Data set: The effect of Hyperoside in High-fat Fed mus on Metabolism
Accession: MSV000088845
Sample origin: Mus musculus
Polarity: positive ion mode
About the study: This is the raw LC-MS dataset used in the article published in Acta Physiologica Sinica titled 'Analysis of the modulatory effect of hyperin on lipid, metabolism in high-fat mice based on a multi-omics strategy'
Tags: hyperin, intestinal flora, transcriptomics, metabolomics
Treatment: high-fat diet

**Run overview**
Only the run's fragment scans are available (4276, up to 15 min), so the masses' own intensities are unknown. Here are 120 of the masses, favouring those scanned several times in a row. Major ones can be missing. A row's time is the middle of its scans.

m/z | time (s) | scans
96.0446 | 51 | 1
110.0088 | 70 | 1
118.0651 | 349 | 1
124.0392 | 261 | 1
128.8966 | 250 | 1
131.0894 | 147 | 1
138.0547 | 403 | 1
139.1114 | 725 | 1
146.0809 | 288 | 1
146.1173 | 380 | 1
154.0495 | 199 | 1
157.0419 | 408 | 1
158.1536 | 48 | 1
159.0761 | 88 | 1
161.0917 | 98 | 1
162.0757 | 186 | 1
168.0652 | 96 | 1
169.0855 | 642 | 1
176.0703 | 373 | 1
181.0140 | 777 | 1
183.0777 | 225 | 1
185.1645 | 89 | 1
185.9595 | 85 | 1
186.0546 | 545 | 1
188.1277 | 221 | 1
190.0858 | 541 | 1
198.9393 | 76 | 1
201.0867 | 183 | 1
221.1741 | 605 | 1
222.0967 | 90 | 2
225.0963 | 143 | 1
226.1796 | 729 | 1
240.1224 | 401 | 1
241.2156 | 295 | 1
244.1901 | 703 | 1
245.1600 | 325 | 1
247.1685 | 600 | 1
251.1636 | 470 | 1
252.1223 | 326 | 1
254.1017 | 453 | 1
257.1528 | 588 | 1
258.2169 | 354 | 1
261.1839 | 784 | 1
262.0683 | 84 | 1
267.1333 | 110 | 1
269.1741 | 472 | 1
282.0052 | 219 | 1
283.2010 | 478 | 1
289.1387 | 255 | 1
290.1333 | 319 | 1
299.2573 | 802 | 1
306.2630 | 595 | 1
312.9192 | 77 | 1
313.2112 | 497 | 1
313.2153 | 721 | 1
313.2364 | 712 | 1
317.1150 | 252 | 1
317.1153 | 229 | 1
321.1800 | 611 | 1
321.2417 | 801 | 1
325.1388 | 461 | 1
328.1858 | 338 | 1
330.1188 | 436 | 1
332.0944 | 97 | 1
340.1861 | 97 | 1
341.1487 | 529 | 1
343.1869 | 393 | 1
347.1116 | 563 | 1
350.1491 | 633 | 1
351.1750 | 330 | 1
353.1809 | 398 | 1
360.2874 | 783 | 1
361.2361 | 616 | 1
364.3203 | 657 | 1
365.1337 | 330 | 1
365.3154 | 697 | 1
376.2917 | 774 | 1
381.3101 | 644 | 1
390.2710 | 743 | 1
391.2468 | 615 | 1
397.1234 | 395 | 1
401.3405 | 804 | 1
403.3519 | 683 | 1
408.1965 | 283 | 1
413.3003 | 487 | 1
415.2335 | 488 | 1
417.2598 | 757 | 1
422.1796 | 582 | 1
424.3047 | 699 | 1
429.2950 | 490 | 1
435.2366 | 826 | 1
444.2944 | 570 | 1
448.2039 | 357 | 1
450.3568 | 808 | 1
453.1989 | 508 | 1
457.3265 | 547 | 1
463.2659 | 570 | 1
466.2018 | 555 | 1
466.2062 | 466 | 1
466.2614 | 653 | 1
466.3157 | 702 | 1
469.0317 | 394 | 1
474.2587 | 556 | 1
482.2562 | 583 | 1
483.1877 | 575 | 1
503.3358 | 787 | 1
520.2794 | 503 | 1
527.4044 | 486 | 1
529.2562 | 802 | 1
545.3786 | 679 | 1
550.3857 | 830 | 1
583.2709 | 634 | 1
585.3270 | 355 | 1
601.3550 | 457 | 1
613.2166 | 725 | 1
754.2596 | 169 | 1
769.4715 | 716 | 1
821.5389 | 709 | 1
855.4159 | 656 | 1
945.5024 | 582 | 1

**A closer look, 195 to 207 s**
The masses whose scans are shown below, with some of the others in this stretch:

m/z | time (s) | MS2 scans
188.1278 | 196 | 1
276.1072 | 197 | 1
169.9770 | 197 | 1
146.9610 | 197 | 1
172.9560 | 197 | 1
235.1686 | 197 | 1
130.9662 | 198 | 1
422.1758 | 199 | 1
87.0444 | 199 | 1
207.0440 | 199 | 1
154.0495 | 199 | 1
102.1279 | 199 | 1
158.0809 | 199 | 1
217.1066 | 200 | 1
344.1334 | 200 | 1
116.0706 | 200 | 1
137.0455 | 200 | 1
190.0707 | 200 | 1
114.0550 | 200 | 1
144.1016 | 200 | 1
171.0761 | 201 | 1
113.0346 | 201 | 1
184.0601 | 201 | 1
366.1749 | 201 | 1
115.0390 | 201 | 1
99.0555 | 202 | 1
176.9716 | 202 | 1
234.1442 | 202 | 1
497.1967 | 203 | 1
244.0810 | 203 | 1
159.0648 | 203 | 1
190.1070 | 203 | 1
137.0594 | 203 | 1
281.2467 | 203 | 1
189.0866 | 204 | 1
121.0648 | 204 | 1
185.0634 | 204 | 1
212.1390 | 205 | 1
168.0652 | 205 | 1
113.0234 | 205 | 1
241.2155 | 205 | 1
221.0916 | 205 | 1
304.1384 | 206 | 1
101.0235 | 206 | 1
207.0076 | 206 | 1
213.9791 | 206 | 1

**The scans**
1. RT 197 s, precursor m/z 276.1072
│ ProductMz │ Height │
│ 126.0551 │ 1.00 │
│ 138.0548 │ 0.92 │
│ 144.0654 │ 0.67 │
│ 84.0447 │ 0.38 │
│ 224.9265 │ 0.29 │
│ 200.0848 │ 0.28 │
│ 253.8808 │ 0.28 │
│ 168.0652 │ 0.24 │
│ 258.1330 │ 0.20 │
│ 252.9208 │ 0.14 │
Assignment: Ion formula C11H18NO7+; adduct and structure open. Class: Organooxygen compounds.
Peak formulas, by exact mass:
  84.0447 = C4H6NO+
  126.0551 = C6H8NO2+
  138.0548 = C7H8NO2+
  144.0654 = C6H10NO3+
  168.0652 = C8H10NO3+

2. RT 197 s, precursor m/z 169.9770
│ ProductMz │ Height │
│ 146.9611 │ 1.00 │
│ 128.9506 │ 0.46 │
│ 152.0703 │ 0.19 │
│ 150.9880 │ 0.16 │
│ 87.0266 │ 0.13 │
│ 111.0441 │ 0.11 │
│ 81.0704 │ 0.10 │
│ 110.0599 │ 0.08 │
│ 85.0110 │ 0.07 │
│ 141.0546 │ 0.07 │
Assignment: Probably not a sample metabolite as such: iron adduct ion, FeC4H6N2O2+.

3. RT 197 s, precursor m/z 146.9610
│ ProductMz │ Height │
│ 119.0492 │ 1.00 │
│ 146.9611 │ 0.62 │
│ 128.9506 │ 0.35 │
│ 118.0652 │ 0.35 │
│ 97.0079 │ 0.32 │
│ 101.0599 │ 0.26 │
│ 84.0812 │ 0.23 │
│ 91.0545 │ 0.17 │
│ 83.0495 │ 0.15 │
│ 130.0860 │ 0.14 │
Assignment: Neutral losses: H2O to 128.9506. No confident formula. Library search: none.

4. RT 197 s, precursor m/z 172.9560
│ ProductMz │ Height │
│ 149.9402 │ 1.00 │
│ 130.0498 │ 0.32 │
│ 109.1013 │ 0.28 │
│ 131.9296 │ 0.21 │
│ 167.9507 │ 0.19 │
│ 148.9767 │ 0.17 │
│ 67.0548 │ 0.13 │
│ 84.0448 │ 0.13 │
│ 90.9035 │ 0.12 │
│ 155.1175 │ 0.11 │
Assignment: No confident formula. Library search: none.

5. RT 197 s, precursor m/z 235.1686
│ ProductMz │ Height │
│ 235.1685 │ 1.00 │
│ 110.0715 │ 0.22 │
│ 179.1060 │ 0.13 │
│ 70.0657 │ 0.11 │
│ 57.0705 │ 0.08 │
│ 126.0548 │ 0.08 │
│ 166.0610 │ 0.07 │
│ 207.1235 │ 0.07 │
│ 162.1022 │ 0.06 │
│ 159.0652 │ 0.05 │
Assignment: Neutral losses: C4H8 to 179.1060. Fragments with one fitting formula: 162.1022 C9H12N3+, 110.0715 C5H8N3+. Often a marker: 110.0715 (histidine immonium); isomers are possible. No confident formula. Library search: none.

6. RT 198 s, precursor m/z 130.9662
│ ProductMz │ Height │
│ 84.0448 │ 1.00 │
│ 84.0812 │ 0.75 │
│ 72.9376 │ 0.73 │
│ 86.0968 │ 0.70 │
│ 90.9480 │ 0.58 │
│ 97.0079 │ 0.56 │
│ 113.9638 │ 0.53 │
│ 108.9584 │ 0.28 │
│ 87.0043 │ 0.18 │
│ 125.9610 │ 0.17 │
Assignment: Probably not a sample metabolite as such: iron adduct ion, FeC2H5NO2+.

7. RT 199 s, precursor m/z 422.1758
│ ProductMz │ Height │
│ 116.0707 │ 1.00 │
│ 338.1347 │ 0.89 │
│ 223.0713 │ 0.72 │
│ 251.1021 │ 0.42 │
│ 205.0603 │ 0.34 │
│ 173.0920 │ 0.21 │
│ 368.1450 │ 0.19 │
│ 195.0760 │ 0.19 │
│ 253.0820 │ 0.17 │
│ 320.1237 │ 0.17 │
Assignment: Ion C16H28N3O10+, likely [M+H]+ of C16H27N3O10; structure open.
Peak formulas, by exact mass:
  116.0707 = C5H10NO2+
  173.0920 = C7H13N2O3+
  195.0760 = C9H11N2O3+
  205.0603 = C10H9N2O3+
  223.0713 = C10H11N2O4+
  320.1237 = C15H18N3O5+
  338.1347 = C15H20N3O6+
  368.1450 = C16H22N3O7+
Possible structures for C16H27N3O10 [M+H]+ (probability):
  O=C(NCC(=O)N1CCCC1C(=O)O)C(CO)NCC(=O)C(O)C(O)C(O)CO (in silico) 0.12
  not listed 0.88

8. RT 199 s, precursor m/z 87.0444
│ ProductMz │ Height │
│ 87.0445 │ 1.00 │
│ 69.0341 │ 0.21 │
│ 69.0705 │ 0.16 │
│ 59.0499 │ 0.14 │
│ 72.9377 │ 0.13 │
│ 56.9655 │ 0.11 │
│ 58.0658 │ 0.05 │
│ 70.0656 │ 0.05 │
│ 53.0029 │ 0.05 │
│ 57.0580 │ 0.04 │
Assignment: Neutral losses: H2O to 69.0341, CO to 59.0499. No confident formula. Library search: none.

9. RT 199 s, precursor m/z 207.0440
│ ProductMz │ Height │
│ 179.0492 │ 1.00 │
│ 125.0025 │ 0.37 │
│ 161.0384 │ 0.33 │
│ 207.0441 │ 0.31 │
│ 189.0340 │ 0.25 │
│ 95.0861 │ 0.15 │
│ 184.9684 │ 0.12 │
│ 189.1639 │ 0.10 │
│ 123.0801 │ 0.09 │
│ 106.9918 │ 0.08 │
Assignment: Neutral losses: H2O to 189.0340, CO to 179.0492, CH2O2 to 161.0384. No confident formula. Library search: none.

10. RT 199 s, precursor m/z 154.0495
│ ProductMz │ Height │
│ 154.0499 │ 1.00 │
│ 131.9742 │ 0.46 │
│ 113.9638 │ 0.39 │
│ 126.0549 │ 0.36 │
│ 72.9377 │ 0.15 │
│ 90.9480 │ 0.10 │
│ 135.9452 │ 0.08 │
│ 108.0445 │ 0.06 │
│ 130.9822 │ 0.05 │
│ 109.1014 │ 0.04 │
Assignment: Ion C7H8NO3+, likely [M+H]+ of C7H7NO3; structure open.

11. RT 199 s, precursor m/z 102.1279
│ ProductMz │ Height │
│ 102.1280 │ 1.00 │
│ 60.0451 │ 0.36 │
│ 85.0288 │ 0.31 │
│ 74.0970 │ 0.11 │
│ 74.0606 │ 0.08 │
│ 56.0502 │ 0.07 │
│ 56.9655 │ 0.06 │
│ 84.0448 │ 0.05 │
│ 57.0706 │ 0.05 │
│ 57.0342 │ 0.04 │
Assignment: Ion C6H16N+, likely [M+H]+ of C6H15N; structure open.

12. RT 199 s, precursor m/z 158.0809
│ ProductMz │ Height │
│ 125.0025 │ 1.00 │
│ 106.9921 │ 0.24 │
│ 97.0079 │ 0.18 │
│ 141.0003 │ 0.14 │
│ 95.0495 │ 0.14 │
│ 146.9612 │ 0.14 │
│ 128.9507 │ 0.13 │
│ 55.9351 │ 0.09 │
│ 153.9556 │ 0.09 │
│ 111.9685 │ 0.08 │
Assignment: Ion formula C7H12NO3+; adduct and structure open. Much of the strong signal is not assigned to this ion.

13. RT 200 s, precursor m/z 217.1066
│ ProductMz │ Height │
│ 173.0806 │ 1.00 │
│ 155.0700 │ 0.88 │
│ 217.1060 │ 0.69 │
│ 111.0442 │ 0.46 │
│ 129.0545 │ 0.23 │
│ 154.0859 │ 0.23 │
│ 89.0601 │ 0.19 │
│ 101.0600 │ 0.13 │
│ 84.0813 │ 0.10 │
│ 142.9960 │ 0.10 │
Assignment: Fragments with one fitting formula: 173.0806 C8H13O4+, 155.0700 C8H11O3+, 154.0859 C8H12NO2+, 129.0545 C6H9O3+, 111.0442 C6H7O2+, 101.0600 C5H9O2+, 89.0601 C4H9O2+. Often a marker: 89.0601 (polyethylene glycol unit); isomers are possible. No confident formula. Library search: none.

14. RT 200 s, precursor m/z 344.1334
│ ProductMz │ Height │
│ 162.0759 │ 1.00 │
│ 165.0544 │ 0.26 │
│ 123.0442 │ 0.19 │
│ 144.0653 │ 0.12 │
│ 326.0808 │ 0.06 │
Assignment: Ion C15H22NO8+, likely [M+H]+ of C15H21NO8; structure open.
Peak formulas, by exact mass:
  123.0442 = C7H7O2+
  144.0653 = C6H10NO3+
  162.0759 = C6H12NO4+
  165.0544 = C9H9O3+

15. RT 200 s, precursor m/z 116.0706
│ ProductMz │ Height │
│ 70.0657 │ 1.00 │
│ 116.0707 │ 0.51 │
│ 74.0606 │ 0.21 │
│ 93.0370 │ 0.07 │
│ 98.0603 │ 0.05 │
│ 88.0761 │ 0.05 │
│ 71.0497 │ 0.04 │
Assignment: Ion formula C5H10NO2+; adduct and structure open.
Peak formulas, by exact mass:
  70.0657 = C4H8N+
  71.0497 = C4H7O+
  74.0606 = C3H8NO+
  88.0761 = C4H10NO+
  98.0603 = C5H8NO+
  116.0707 = precursor

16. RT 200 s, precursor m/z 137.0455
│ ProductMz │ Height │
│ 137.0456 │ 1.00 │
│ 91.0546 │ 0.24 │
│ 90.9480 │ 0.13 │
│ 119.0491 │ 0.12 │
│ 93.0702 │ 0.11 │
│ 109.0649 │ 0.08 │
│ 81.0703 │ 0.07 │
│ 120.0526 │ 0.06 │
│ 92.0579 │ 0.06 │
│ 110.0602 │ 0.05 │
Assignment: Best ion formula, uncertain: C5H5N4O+.

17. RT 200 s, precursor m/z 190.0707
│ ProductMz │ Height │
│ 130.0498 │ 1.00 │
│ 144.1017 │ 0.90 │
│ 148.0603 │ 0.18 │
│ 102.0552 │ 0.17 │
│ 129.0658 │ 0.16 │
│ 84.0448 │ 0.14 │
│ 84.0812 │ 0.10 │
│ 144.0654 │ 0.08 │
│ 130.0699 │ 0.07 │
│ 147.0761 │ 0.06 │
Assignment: Ion C7H12NO5+, likely [M+H]+ of C7H11NO5; structure open. The call may need more than this one scan.
Peak formulas, by exact mass:
  84.0448 = C4H6NO+
  84.0812 = C5H10N+
  102.0552 = C4H8NO2+
  130.0498 = C5H8NO3+
  144.0654 = C6H10NO3+
  148.0603 = C5H10NO4+
Possible structures for C7H11NO5 [M+H]+ (probability):
  N-acetyl-dl-glutamic acid, CC(=O)NC(CCC(=O)O)C(=O)O 0.42
  not listed 0.58

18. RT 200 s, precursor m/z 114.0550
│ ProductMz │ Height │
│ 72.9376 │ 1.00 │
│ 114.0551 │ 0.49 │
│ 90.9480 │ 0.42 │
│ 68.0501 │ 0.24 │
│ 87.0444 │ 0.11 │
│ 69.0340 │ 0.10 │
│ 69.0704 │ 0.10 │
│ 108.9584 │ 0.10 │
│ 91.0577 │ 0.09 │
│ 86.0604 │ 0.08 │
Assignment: Best ion formula, uncertain: C5H8NO2+.

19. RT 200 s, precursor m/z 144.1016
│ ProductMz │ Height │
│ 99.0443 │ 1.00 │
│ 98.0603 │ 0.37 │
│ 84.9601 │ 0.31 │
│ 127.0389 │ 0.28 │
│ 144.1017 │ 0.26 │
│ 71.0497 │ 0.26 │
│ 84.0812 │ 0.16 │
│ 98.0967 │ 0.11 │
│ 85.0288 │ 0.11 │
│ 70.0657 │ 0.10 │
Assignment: Ion formula C7H14NO2+; adduct and structure open.
Peak formulas, by exact mass:
  70.0657 = C4H8N+
  71.0497 = C4H7O+
  84.0812 = C5H10N+
  85.0288 = C4H5O2+
  98.0603 = C5H8NO+
  98.0967 = C6H12N+
  99.0443 = C5H7O2+
  144.1017 = precursor

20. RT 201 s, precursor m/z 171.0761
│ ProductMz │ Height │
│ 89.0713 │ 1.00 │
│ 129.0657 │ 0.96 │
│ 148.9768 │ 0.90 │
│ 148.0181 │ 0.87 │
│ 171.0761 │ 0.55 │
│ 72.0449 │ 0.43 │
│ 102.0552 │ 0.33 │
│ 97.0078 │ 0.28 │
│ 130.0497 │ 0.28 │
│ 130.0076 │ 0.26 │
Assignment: Ion formula C7H11N2O3+; adduct and structure open.
Peak formulas, by exact mass:
  72.0449 = C3H6NO+
  89.0713 = C3H9N2O+
  102.0552 = C4H8NO2+
  129.0657 = C5H9N2O2+
  130.0497 = C5H8NO3+
  171.0761 = precursor
Possible structures for C7H12N2O4 [M+H-H2O]+ (probability):
  Aceglutamide, CC(=O)NC(CCC(N)=O)C(=O)O 0.26
  not listed 0.74

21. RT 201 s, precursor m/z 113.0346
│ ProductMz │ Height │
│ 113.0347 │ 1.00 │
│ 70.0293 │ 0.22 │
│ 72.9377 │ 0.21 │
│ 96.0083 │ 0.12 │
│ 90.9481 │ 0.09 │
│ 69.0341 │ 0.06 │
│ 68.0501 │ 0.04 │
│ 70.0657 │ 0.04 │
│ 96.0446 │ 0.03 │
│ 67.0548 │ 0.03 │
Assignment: [M+H]+ of C4H4N2O2; a weak lead is Uracil, O=c1cc[nH]c(=O)[nH]1 or something close to it.

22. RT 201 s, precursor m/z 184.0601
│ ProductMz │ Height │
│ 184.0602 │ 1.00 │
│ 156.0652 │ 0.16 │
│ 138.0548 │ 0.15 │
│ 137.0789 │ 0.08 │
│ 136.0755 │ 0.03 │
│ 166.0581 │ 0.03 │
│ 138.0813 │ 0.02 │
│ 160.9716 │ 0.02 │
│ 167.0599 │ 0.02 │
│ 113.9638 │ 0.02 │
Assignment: Ion C8H10NO4+, likely [M+H]+ of C8H9NO4; structure open.
Peak formulas, by exact mass:
  138.0548 = C7H8NO2+
  156.0652 = C7H10NO3+
  184.0602 = precursor

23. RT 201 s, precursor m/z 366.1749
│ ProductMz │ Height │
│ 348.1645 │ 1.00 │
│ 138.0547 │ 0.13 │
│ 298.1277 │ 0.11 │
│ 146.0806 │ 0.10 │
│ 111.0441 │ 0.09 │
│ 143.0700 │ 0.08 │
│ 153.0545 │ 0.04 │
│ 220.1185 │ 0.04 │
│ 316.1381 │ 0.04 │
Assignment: Ion C15H28NO9+, likely [M+H]+ of C15H27NO9; structure open.
Peak formulas, by exact mass:
  111.0441 = C6H7O2+
  138.0547 = C7H8NO2+
  143.0700 = C7H11O3+
  146.0806 = C6H12NO3+
  153.0545 = C8H9O3+
  220.1185 = C9H18NO5+
  298.1277 = C14H20NO6+
  316.1381 = C14H22NO7+
  348.1645 = C15H26NO8+
Possible structures for C15H27NO9 [M+H]+ (probability):
  COC(=O)CC(O)CN(CC(O)CC(=O)OC)CC(O)CC(=O)OC 0.04
  COC1OC(CO)C(NC2C=C(CO)C(O)C(O)C2O)C(O)C1OC 0.04
  COCC1OC(OC)C(O)C(O)C1NC1C=C(CO)C(O)C(O)C1O 0.04
  not listed 0.88

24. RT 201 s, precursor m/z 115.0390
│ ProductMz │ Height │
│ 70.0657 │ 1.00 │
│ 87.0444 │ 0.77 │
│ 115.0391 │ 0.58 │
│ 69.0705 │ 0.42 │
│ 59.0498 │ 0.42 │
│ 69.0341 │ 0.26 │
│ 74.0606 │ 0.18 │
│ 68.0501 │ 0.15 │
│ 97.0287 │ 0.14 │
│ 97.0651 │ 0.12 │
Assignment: Neutral losses: H2O to 97.0287, CO to 87.0444, CH2O2 to 69.0341. Fragments with one fitting formula: 97.0287 C5H5O2+, 87.0444 C4H7O2+. No confident formula. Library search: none.

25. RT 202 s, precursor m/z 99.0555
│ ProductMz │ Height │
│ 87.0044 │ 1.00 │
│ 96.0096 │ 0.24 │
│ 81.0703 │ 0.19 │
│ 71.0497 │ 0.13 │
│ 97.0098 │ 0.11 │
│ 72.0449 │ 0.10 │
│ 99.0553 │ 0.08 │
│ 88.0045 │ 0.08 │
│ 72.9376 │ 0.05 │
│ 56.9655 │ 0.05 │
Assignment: Neutral losses: HCN to 72.0449. No confident formula. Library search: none.

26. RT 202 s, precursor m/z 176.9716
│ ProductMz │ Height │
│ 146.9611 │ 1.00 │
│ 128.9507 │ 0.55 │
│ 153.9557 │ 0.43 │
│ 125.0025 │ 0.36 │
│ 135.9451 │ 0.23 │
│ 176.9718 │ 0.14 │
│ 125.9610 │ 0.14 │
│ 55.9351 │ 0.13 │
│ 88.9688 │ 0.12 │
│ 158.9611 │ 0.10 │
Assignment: Reads as inorganic or metal-containing ion.

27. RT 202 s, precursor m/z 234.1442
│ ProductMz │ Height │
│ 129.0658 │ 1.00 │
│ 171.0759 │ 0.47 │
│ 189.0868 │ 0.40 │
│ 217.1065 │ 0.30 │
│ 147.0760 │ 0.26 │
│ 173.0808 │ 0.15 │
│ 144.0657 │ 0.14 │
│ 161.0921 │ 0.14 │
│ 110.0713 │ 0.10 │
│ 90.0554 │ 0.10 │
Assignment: Best ion formula, uncertain: C9H20N3O4+.
Peak formulas, by exact mass:
  90.0554 = C3H8NO2+
  110.0713 = C5H8N3+
  129.0658 = C5H9N2O2+
  144.0657 = C6H10NO3+
  147.0760 = C5H11N2O3+
  161.0921 = C6H13N2O3+
  171.0759 = C7H11N2O3+
  189.0868 = C7H13N2O4+

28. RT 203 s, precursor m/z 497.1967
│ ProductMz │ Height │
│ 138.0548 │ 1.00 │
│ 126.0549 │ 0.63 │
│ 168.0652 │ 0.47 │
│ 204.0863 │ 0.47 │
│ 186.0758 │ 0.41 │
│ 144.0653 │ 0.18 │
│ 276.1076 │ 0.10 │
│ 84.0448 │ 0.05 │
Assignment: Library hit: (NAG)(NAM)-None; C19H32N2O13; [M+H]+; CC(=O)NC1C(OC2C(CO)OC(O)C(NC(C)=O)C2OC(C)C(=O)O)OC(CO)C(O)C1O. Belongs to Organooxygen compounds.
Peak formulas, by exact mass:
  84.0448 = C4H6NO+
  126.0549 = C6H8NO2+
  138.0548 = C7H8NO2+
  144.0653 = C6H10NO3+
  168.0652 = C8H10NO3+
  186.0758 = C8H12NO4+
  204.0863 = C8H14NO5+ HexNAc oxonium
  276.1076 = C11H18NO7+ from *C1C(CO)OC(O)C(NC(C)=O)C1OC(C)C(=O)O

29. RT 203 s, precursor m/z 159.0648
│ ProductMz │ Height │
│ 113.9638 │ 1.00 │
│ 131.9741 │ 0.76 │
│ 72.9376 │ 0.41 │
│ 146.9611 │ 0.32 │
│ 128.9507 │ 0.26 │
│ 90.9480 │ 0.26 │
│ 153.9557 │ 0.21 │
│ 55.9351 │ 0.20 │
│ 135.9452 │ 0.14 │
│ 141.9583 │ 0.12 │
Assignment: Ion formula C7H11O4+; adduct and structure open. May be an in-source fragment. Much of the strong signal is not assigned to this ion.

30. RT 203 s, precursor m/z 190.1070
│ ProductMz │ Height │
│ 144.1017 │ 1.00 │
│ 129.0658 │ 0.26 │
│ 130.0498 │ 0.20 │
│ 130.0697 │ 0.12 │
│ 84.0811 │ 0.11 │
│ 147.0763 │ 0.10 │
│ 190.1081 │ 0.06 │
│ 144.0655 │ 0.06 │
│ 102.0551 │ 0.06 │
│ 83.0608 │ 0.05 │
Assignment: Ion formula C8H16NO4+; adduct and structure open. Class: Carboxylic acids and derivatives.
Peak formulas, by exact mass:
  84.0811 = C5H10N+
  102.0551 = C4H8NO2+
  130.0498 = C5H8NO3+
  144.0655 = C6H10NO3+
  144.1017 = C7H14NO2+
  190.1081 = precursor

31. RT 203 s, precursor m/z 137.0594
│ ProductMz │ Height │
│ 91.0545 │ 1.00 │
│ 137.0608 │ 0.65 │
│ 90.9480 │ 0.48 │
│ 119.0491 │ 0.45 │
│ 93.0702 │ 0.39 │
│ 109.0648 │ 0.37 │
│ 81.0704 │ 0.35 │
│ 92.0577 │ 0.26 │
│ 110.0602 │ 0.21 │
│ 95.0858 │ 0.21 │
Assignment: Ion C8H9O2+, likely [M+H]+ of C8H8O2; structure open.
Peak formulas, by exact mass:
  81.0704 = C6H9+
  91.0545 = C7H7+
  93.0702 = C7H9+
  109.0648 = C7H9O+
  119.0491 = C8H7O+
  137.0608 = precursor
Possible structures for C8H8O2 [M+H]+ (probability):
  Phenylacetic acid, O=C(O)Cc1ccccc1 0.15
  7,7a-dihydro-4H-1-benzofuran-2-one, O=C1C=C2CC=CCC2O1 0.06
  4-ethylcyclohexa-3,5-diene-1,2-dione, CCC1=CC(=O)C(=O)C=C1 0.05
  not listed 0.74

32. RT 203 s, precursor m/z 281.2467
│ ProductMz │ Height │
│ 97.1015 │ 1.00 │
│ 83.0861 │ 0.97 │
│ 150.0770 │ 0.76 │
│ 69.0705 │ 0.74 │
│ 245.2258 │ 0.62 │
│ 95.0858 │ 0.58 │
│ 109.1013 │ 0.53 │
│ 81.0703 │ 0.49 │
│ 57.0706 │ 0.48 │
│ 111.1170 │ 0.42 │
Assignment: Neutral losses: 2 H2O to 245.2258. Fragments with one fitting formula: 111.1170 C8H15+, 109.1013 C8H13+, 97.1015 C7H13+, 95.0858 C7H11+, 81.0703 C6H9+. No confident formula. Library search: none.

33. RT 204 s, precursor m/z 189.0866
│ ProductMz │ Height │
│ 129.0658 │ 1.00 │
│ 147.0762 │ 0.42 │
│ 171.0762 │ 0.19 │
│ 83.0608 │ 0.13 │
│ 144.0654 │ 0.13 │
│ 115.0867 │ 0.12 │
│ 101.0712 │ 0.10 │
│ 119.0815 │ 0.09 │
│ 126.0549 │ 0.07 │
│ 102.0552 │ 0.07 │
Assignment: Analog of N-acetyl-dl-glutamic acid (CC(=O)NC(CCC(=O)O)C(=O)O); mass difference -0.9840, +HN -O. That gives C7H12N2O4 ([M+H]+). The formula is firmer than the structure.
Peak formulas, by exact mass:
  83.0608 = C4H7N2+
  101.0712 = C4H9N2O+
  102.0552 = C4H8NO2+
  126.0549 = C6H8NO2+
  129.0658 = C5H9N2O2+
  144.0654 = C6H10NO3+
  147.0762 = C5H11N2O3+
  171.0762 = C7H11N2O3+

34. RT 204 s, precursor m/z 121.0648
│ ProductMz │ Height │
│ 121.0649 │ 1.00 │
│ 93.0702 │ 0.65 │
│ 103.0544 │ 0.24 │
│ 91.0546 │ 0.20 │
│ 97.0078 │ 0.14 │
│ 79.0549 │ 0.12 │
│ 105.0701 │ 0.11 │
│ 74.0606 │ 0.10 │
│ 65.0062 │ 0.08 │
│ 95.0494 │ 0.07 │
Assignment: Ion formula C8H9O+; adduct and structure open.
Peak formulas, by exact mass:
  79.0549 = C6H7+
  91.0546 = C7H7+
  93.0702 = C7H9+
  95.0494 = C6H7O+
  103.0544 = C8H7+
  121.0649 = precursor

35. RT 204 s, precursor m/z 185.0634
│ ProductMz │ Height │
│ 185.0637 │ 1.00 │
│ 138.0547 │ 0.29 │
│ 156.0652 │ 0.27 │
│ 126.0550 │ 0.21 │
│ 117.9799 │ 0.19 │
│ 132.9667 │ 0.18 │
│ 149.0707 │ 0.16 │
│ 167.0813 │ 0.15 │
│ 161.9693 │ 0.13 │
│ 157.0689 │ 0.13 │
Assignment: Ion formula C8H10NO4+; adduct and structure open. What was isolated is the M+1 isotope of that ion.

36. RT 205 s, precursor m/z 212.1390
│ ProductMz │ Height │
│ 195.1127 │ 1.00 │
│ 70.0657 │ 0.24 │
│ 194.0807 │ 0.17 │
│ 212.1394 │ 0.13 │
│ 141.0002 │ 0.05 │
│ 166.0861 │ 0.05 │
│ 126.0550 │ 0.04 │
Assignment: Ion formula C10H18N3O2+; adduct and structure open.
Peak formulas, by exact mass:
  70.0657 = C4H8N+
  126.0550 = C6H8NO2+
  166.0861 = C9H12NO2+
  195.1127 = C10H15N2O2+
  212.1394 = precursor
Possible structures (probability):
  O=C1C2CCCN2C(=O)C2CCCN12 as [M+NH4]+ 0.17
  NCCCC1NC(=O)C2CCCN2C1=O as [M+H]+ 0.04
  not listed 0.79

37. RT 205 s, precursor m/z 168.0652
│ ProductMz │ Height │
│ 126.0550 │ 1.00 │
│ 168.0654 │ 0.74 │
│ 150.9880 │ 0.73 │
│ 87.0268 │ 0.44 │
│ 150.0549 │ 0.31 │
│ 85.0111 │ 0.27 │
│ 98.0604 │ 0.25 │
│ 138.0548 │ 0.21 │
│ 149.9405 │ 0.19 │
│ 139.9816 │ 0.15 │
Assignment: Ion formula C8H10NO3+; adduct and structure open.
Peak formulas, by exact mass:
  98.0604 = C5H8NO+
  126.0550 = C6H8NO2+
  138.0548 = C7H8NO2+
  150.0549 = C8H8NO2+
  168.0654 = precursor

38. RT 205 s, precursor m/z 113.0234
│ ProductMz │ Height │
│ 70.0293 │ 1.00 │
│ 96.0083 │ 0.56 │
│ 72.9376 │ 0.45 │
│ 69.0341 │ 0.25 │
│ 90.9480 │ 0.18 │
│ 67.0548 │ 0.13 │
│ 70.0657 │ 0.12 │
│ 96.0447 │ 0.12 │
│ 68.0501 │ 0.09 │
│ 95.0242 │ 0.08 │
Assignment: Neutral losses: CO2 to 69.0341. No confident formula. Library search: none.

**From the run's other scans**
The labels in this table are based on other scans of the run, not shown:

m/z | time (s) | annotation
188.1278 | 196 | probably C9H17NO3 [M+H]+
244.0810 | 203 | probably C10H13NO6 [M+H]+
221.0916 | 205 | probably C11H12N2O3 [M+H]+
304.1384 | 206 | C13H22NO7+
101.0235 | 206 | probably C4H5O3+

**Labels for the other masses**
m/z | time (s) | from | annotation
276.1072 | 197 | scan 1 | C11H18NO7+
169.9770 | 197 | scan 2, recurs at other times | probably an iron adduct ion (perhaps background, or a peak's tail)
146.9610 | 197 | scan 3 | not assigned
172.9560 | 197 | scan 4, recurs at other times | not assigned (perhaps background, or a peak's tail)
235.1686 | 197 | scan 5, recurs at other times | not assigned (perhaps background, or a peak's tail)
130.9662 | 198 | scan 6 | probably an iron adduct ion
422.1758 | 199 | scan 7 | probably C16H27N3O10 [M+H]+
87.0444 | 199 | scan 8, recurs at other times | not assigned (perhaps background, or a peak's tail)
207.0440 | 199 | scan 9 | not assigned
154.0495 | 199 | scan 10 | probably C7H7NO3 [M+H]+
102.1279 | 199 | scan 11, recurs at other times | probably C6H15N [M+H]+ (perhaps background, or a peak's tail)
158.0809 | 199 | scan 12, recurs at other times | probably C7H12NO3+ (the spectrum may be mixed) (perhaps background, or a peak's tail)
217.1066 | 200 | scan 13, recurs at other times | not assigned (perhaps background, or a peak's tail)
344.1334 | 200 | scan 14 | probably C15H21NO8 [M+H]+
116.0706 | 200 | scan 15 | C5H10NO2+
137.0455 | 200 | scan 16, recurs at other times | tentatively C5H5N4O+ (perhaps background, or a peak's tail)
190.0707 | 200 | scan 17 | probably C7H11NO5 [M+H]+
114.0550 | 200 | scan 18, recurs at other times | tentatively C5H8NO2+ (perhaps background, or a peak's tail)
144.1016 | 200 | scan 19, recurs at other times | C7H14NO2+ (perhaps background, or a peak's tail)
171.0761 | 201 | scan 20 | C7H11N2O3+
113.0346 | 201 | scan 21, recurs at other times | tentatively Uracil or an isomer, C4H4N2O2 [M+H]+ (perhaps background, or a peak's tail)
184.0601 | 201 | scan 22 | probably C8H9NO4 [M+H]+
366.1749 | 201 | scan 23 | probably C15H27NO9 [M+H]+
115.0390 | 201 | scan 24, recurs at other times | not assigned (perhaps background, or a peak's tail)
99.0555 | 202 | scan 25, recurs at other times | not assigned (perhaps background, or a peak's tail)
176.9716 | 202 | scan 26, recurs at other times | probably an inorganic or metal-containing ion (perhaps background, or a peak's tail)
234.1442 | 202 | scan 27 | tentatively C9H20N3O4+
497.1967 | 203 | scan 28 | putatively (NAG)(NAM)-None, C19H32N2O13 [M+H]+
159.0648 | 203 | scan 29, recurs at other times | probably C7H11O4+ (the spectrum may be mixed) (perhaps background, or a peak's tail)
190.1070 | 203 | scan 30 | C8H16NO4+
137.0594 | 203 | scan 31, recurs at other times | probably C8H8O2 [M+H]+ (perhaps background, or a peak's tail)
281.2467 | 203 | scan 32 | not assigned
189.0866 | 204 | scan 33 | probably C7H12N2O4 [M+H]+
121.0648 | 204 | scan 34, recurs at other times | C8H9O+ (perhaps background, or a peak's tail)
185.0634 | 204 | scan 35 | perhaps an isotope peak of C8H10NO4+
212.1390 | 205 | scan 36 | C10H18N3O2+
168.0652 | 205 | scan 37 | C8H10NO3+
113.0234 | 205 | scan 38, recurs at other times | not assigned (perhaps background, or a peak's tail)
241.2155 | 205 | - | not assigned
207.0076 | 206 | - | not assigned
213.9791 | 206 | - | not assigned